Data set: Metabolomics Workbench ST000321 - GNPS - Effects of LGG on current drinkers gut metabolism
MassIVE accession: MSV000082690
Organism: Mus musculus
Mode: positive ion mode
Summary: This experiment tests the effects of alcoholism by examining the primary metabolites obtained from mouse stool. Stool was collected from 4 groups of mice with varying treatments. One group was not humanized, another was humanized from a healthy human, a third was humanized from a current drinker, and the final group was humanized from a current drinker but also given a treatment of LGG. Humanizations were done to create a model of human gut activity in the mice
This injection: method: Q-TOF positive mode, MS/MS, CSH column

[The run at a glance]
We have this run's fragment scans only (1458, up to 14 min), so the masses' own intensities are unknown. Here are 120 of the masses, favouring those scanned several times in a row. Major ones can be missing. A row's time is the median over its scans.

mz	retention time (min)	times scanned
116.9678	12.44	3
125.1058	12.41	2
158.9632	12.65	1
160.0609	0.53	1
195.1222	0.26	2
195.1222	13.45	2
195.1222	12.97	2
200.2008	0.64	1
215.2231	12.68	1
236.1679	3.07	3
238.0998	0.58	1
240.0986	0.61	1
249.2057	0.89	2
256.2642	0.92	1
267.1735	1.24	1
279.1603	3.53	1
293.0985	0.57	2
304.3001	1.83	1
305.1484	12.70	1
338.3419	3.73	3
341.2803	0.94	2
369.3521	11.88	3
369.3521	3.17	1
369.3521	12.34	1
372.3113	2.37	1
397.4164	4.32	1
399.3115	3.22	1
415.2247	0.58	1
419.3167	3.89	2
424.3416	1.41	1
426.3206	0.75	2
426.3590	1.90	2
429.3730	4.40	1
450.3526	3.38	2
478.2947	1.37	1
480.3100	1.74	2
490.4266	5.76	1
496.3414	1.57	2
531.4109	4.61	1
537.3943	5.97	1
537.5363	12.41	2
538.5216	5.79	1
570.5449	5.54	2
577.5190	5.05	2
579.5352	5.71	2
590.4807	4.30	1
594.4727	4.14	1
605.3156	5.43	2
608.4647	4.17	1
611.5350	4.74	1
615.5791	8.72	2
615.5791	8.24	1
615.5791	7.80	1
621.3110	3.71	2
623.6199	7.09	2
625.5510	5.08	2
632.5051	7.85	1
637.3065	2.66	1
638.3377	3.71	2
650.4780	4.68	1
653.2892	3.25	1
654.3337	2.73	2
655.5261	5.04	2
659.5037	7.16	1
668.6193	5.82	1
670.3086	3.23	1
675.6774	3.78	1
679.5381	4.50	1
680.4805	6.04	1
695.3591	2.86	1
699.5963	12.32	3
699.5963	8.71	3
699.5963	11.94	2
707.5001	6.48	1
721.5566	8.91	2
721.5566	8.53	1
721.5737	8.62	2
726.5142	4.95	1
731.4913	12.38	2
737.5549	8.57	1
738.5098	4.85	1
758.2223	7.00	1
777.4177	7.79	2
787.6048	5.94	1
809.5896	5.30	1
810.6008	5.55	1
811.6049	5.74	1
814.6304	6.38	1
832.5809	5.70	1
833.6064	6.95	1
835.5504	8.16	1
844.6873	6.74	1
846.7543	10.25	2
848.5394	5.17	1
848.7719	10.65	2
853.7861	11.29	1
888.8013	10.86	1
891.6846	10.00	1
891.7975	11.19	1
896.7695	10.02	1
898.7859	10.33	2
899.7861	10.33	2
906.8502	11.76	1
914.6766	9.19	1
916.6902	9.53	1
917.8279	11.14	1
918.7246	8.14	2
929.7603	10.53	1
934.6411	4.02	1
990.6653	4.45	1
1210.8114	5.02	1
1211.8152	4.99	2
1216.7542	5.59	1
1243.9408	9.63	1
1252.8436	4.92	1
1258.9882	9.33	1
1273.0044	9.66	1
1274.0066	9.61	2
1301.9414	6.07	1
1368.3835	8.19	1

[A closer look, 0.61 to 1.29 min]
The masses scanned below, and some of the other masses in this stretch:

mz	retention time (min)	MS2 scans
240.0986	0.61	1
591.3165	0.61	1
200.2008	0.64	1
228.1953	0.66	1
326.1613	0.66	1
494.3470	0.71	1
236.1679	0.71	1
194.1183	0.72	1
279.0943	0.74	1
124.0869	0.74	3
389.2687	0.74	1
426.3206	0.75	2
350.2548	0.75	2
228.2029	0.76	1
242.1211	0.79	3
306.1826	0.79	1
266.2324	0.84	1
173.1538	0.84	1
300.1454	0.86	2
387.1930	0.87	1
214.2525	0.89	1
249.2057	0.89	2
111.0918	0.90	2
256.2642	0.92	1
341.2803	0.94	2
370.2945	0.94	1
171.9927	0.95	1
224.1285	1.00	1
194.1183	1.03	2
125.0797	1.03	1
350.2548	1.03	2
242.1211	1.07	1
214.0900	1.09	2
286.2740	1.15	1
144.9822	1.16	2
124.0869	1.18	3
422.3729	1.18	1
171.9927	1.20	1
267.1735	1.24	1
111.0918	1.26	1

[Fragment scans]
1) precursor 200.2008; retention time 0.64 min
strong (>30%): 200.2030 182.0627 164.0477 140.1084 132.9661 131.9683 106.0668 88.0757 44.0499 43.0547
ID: By mass alone: 88.0757 C4H10NO+, 44.0499 C2H6N+, 43.0547 C3H7+. No confident formula. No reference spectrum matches.

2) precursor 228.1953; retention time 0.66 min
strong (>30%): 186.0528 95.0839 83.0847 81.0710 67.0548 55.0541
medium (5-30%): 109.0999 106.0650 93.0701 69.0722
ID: The ion is C13H26NO2+. This scan alone may not settle the call.

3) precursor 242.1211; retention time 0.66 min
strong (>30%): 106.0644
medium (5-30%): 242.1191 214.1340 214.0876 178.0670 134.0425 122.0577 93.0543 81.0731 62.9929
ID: C12H20NO2S+; most likely C12H19NO2S as [M+H]+. No structure assigned. Estimated probability 0.76. Likely class: Benzene and substituted derivatives. This scan alone may not settle the call.
Assigned peaks: m/z 106.0644 C7H8N+; m/z 242.1191 C12H20NO2S+ precursor

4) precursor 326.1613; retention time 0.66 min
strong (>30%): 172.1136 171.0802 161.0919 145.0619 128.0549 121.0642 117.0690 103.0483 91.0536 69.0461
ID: Best ion formula, uncertain: C16H24NO6+. This scan alone may not settle the call.

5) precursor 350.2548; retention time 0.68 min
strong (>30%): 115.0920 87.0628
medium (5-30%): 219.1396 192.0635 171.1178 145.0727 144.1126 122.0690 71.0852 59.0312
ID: By mass alone: 144.1126 C6H14N3O+, 71.0852 C5H11+. No confident formula. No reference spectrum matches.

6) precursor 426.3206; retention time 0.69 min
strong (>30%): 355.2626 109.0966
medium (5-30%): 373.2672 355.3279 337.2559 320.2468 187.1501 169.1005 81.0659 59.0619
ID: [M+NH4]+ of C24H40O5; a weak lead is cholic acid, CC(CCC(=O)O)C1CCC2C3C(O)CC4CC(O)CCC4(C)C3CC(O)C12C or something close to it. Some main peaks are unassigned, so the spectrum may be mixed.

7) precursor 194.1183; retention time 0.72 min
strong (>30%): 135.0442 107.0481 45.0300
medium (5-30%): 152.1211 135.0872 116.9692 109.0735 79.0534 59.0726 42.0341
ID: The ion is C11H16NO2+. Estimated probability 0.95.
Assigned peaks: m/z 42.0341 C2H4N+; m/z 79.0534 C6H7+; m/z 107.0481 C7H7O+; m/z 135.0442 C8H7O2+

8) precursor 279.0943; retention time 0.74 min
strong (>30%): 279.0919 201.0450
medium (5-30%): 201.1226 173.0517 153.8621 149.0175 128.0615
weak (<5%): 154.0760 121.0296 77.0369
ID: [M+H]+ of C18H15OP; best candidate, uncertain: Triphenylphosphine oxide, O=P(c1ccccc1)(c1ccccc1)c1ccccc1.

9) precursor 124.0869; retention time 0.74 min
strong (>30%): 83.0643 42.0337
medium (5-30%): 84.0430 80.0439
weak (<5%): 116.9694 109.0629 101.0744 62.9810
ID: The ion is C6H10N3+. This scan alone may not settle the call. Estimated probability 0.98.
Assigned peaks: m/z 42.0337 C2H4N+

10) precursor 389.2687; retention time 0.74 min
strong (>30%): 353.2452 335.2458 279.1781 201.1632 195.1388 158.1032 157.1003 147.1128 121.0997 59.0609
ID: Best ion formula, uncertain: C24H37O4+. Some main peaks are unassigned, so the spectrum may be mixed.

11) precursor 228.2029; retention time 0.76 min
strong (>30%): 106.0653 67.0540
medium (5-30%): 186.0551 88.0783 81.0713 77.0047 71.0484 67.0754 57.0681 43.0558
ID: No confident formula. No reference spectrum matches.

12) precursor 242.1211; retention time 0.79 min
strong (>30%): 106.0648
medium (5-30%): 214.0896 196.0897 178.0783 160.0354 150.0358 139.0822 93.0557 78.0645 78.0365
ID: C12H20NO2S+; most likely C12H19NO2S as [M+H]+. No structure assigned. Estimated probability 0.82. Likely class: Benzene and substituted derivatives.
Assigned peaks: m/z 78.0365 C2H8NS+; m/z 106.0648 C7H8N+; m/z 214.0896 C10H16NO2S+

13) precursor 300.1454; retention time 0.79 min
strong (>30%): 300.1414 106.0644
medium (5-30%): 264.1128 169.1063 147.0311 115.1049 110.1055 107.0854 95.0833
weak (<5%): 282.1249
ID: By mass alone: 107.0854 C8H11+, 106.0644 C7H8N+. Ranked ion formulas (unconfirmed): C14H22NO6+, score 0.11. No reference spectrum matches.

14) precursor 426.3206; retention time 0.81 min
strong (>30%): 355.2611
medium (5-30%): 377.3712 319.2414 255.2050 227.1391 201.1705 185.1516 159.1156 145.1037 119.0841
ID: [M+NH4]+ of C24H40O5; a weak lead is cholic acid, CC(CCC(=O)O)C1CCC2C3C(O)CC4CC(O)CCC4(C)C3CC(O)C12C or something close to it. Estimated probability 0.56. Likely class: Steroids and steroid derivatives.
Assigned peaks: m/z 159.1156 C12H15+; m/z 355.2611 C24H35O2+
Possible structures for C24H40O5 [M+NH4]+ (probability): cholic acid, CC(CCC(=O)O)C1CCC2C3C(O)CC4CC(O)CCC4(C)C3CC(O)C12C, p=0.10; not listed, p=0.90

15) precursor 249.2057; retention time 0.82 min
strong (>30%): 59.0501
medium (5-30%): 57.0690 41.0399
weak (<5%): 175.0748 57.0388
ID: Best ion formula, uncertain: C13H29O4+. This scan alone may not settle the call.

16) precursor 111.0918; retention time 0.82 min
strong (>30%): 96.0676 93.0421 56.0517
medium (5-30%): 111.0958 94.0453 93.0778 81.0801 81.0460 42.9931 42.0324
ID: The ion is C6H11N2+.

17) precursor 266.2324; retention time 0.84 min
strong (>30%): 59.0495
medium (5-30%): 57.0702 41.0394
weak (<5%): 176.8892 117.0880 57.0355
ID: Best ion formula, uncertain: C13H32NO4+. Another ion of the same compound would help confirm this. Estimated probability 0.68.
Assigned peaks: m/z 41.0394 C3H5+; m/z 57.0702 C4H9+; m/z 59.0495 C3H7O+

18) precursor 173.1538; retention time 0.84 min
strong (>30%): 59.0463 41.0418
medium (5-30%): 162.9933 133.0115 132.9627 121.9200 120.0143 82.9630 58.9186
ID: C10H21O2+; most likely C10H20O2 as [M+H]+. No structure assigned. Some main peaks are unassigned, so the spectrum may be mixed.

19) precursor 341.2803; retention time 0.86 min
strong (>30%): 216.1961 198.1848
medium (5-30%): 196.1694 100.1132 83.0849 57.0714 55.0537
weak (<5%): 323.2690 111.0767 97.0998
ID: Putatively CUDA (internal standard) (C19H36N2O3, [M+H]+): O=C(O)CCCCCCCCCCCNC(=O)NC1CCCCC1 Chain, branch and double-bond positions are not determined. Belongs to Lipids and lipid-like molecules / Fatty Acyls.
Assigned peaks: m/z 55.0537 C4H7+; m/z 83.0849 C6H11+; m/z 196.1694 C12H22NO+; m/z 198.1848 C12H24NO+; m/z 216.1961 C12H26NO2+; m/z 323.2690 C19H35N2O2+

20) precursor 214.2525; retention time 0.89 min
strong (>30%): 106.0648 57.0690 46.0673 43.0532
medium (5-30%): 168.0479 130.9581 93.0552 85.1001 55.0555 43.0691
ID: The ion is C14H32N+. Estimated probability 0.95. Likely class: Organonitrogen compounds. This scan alone may not settle the call.
Assigned peaks: m/z 43.0532 C3H7+; m/z 57.0690 C4H9+; m/z 85.1001 C6H13+

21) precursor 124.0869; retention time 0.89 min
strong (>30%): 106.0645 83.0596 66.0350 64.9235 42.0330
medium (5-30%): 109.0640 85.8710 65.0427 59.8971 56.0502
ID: The ion is C6H10N3+. Estimated probability 0.96.
Assigned peaks: m/z 42.0330 C2H4N+; m/z 56.0502 C3H6N+; m/z 83.0596 C4H7N2+; m/z 109.0640 C5H7N3+•

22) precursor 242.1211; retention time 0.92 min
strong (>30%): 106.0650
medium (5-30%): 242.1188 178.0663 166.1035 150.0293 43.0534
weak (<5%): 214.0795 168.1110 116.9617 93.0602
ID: C12H20NO2S+; most likely C12H19NO2S as [M+H]+. No structure assigned. This scan alone may not settle the call. Estimated probability 0.76.
Assigned peaks: m/z 43.0534 C3H7+; m/z 106.0650 C7H8N+; m/z 242.1188 C12H20NO2S+ precursor

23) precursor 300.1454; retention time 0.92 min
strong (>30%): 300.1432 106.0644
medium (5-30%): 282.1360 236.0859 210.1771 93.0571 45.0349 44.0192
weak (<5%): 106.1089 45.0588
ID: By mass alone: 106.0644 C7H8N+. No confident formula. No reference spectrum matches.

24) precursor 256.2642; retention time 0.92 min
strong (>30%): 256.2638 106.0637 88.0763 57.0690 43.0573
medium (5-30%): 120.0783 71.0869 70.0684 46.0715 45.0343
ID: C16H34NO+; most likely C16H33NO as [M+H]+. No structure assigned.

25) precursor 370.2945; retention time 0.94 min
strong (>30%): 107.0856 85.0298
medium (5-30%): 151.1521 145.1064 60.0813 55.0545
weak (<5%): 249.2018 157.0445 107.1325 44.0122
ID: Best ion formula, uncertain: C21H40NO4+.

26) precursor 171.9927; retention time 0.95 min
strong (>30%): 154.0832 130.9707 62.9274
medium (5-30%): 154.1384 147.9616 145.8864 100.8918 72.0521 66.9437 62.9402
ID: Reads as inorganic or metal-containing ion. Estimated probability 0.65.

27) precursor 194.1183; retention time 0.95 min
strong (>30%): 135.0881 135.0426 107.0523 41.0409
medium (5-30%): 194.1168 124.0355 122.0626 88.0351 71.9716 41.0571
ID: The ion is C11H16NO2+. This scan alone may not settle the call. Some main peaks are unassigned, so the spectrum may be mixed.

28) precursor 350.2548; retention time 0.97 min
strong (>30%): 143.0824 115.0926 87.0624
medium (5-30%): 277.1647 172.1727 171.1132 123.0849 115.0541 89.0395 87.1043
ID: By mass alone: 115.0541 C9H7+. No confident formula. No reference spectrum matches.

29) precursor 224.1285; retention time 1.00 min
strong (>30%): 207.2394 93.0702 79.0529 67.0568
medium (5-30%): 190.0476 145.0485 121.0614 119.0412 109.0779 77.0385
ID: The ion is C12H18NO3+.

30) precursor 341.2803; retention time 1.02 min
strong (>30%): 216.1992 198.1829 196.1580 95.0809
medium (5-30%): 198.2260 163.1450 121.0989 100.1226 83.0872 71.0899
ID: The ion is C19H37N2O3+. Some main peaks are unassigned, so the spectrum may be mixed.

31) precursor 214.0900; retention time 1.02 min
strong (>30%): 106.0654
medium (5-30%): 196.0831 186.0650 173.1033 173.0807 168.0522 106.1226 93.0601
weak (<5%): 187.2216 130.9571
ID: C10H16NO2S+; most likely C10H15NO2S as [M+H]+. No structure assigned. Estimated probability 0.80.
Assigned peaks: m/z 106.0654 C7H8N+

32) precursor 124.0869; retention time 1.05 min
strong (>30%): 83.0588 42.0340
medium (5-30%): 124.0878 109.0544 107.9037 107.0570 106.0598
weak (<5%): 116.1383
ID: The ion is C6H10N3+. This scan alone may not settle the call.

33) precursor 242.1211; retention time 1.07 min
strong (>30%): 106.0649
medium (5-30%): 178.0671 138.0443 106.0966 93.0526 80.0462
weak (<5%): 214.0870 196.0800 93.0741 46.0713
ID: Best ion formula, uncertain: C12H20NO2S+. This spectrum alone may not be enough to confirm it. Estimated probability 0.71.
Assigned peaks: m/z 106.0649 C7H8N+

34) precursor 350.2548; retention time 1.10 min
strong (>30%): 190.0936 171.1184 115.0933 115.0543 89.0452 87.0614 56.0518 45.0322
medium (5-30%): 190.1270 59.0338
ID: By mass alone: 115.0543 C9H7+. No confident formula. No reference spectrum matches.

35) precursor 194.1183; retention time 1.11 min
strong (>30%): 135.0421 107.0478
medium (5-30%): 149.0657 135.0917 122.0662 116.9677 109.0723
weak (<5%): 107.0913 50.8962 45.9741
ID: The ion is C11H16NO2+. This scan alone may not settle the call. Some main peaks are unassigned, so the spectrum may be mixed.

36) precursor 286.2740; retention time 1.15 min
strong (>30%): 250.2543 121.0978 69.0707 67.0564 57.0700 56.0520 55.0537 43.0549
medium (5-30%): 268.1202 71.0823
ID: C17H36NO2+; most likely C17H35NO2 as [M+H]+. No structure assigned.

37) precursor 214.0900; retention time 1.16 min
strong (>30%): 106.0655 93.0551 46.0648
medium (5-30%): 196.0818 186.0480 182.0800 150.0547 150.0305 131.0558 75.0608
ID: C10H16NO2S+; most likely C10H15NO2S as [M+H]+. No structure assigned.

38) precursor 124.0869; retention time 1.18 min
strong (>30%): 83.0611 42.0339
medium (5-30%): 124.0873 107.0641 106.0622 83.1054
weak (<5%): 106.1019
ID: The ion is C6H10N3+. Estimated probability 0.94. Likely class: Organonitrogen compounds. This scan alone may not settle the call.
Assigned peaks: m/z 42.0339 C2H4N+; m/z 83.0611 C4H7N2+; m/z 124.0873 C6H10N3+ precursor

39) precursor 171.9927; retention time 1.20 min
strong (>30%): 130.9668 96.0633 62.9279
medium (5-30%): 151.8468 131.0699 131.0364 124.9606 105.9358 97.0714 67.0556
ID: Reads as inorganic or metal-containing ion. Estimated probability 0.65.

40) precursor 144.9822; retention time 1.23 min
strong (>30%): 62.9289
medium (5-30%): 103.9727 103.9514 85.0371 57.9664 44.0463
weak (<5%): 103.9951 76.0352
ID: Reads as inorganic or metal-containing ion. Estimated probability 0.65.

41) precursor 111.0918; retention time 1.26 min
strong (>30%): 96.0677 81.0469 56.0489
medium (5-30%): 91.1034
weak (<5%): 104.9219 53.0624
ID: The ion is C6H11N2+. Estimated probability 1.00.
Assigned peaks: m/z 56.0489 C3H6N+

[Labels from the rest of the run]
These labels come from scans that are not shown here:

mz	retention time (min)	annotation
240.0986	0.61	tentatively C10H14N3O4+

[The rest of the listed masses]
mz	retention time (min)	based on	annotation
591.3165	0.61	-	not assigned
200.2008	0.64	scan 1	not assigned
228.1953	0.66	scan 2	probably C13H26NO2+
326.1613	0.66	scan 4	tentatively C16H24NO6+
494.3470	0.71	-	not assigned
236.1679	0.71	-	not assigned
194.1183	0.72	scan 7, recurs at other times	C11H16NO2+ (perhaps background, or a peak's tail)
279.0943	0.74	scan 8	tentatively Triphenylphosphine oxide, C18H15OP [M+H]+, usually a lab contaminant
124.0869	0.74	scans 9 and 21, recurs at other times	probably C6H10N3+ (perhaps background, or a peak's tail)
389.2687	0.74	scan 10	tentatively C24H37O4+ (the spectrum may be mixed)
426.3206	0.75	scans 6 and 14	tentatively cholic acid or an isomer, C24H40O5 [M+NH4]+ (the spectrum may be mixed)
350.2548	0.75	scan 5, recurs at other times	not assigned (perhaps background, or a peak's tail)
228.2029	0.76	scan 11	not assigned
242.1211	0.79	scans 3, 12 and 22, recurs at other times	probably C12H19NO2S [M+H]+ (perhaps background, or a peak's tail)
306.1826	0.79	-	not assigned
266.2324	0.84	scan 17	tentatively C13H32NO4+
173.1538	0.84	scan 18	probably C10H20O2 [M+H]+ (the spectrum may be mixed)
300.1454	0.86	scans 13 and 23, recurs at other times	not assigned (perhaps background, or a peak's tail)
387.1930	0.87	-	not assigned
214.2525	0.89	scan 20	probably C14H32N+
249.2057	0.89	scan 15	tentatively C13H29O4+
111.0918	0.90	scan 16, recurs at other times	probably C6H11N2+ (perhaps background, or a peak's tail)
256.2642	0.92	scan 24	probably C16H33NO [M+H]+
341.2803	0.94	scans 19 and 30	putatively CUDA (internal standard) or an isomer, C19H36N2O3 [M+H]+, often an added standard
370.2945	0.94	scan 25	tentatively C21H40NO4+
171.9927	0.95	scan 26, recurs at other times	probably an inorganic or metal-containing ion (perhaps background, or a peak's tail)
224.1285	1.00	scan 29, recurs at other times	probably C12H18NO3+ (perhaps background, or a peak's tail)
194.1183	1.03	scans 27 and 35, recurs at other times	probably C11H16NO2+ (the spectrum may be mixed) (perhaps background, or a peak's tail)
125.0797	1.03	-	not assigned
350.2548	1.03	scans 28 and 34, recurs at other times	not assigned (perhaps background, or a peak's tail)
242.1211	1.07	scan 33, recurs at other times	tentatively C12H20NO2S+ (perhaps background, or a peak's tail)
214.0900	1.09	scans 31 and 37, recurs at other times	probably C10H15NO2S [M+H]+ (perhaps background, or a peak's tail)
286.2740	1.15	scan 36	probably C17H35NO2 [M+H]+
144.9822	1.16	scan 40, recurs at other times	probably an inorganic or metal-containing ion (perhaps background, or a peak's tail)
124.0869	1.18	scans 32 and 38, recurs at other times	probably C6H10N3+ (perhaps background, or a peak's tail)
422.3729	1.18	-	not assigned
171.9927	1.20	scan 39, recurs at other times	probably an inorganic or metal-containing ion (perhaps background, or a peak's tail)
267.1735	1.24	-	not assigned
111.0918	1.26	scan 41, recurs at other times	C6H11N2+ (perhaps background, or a peak's tail)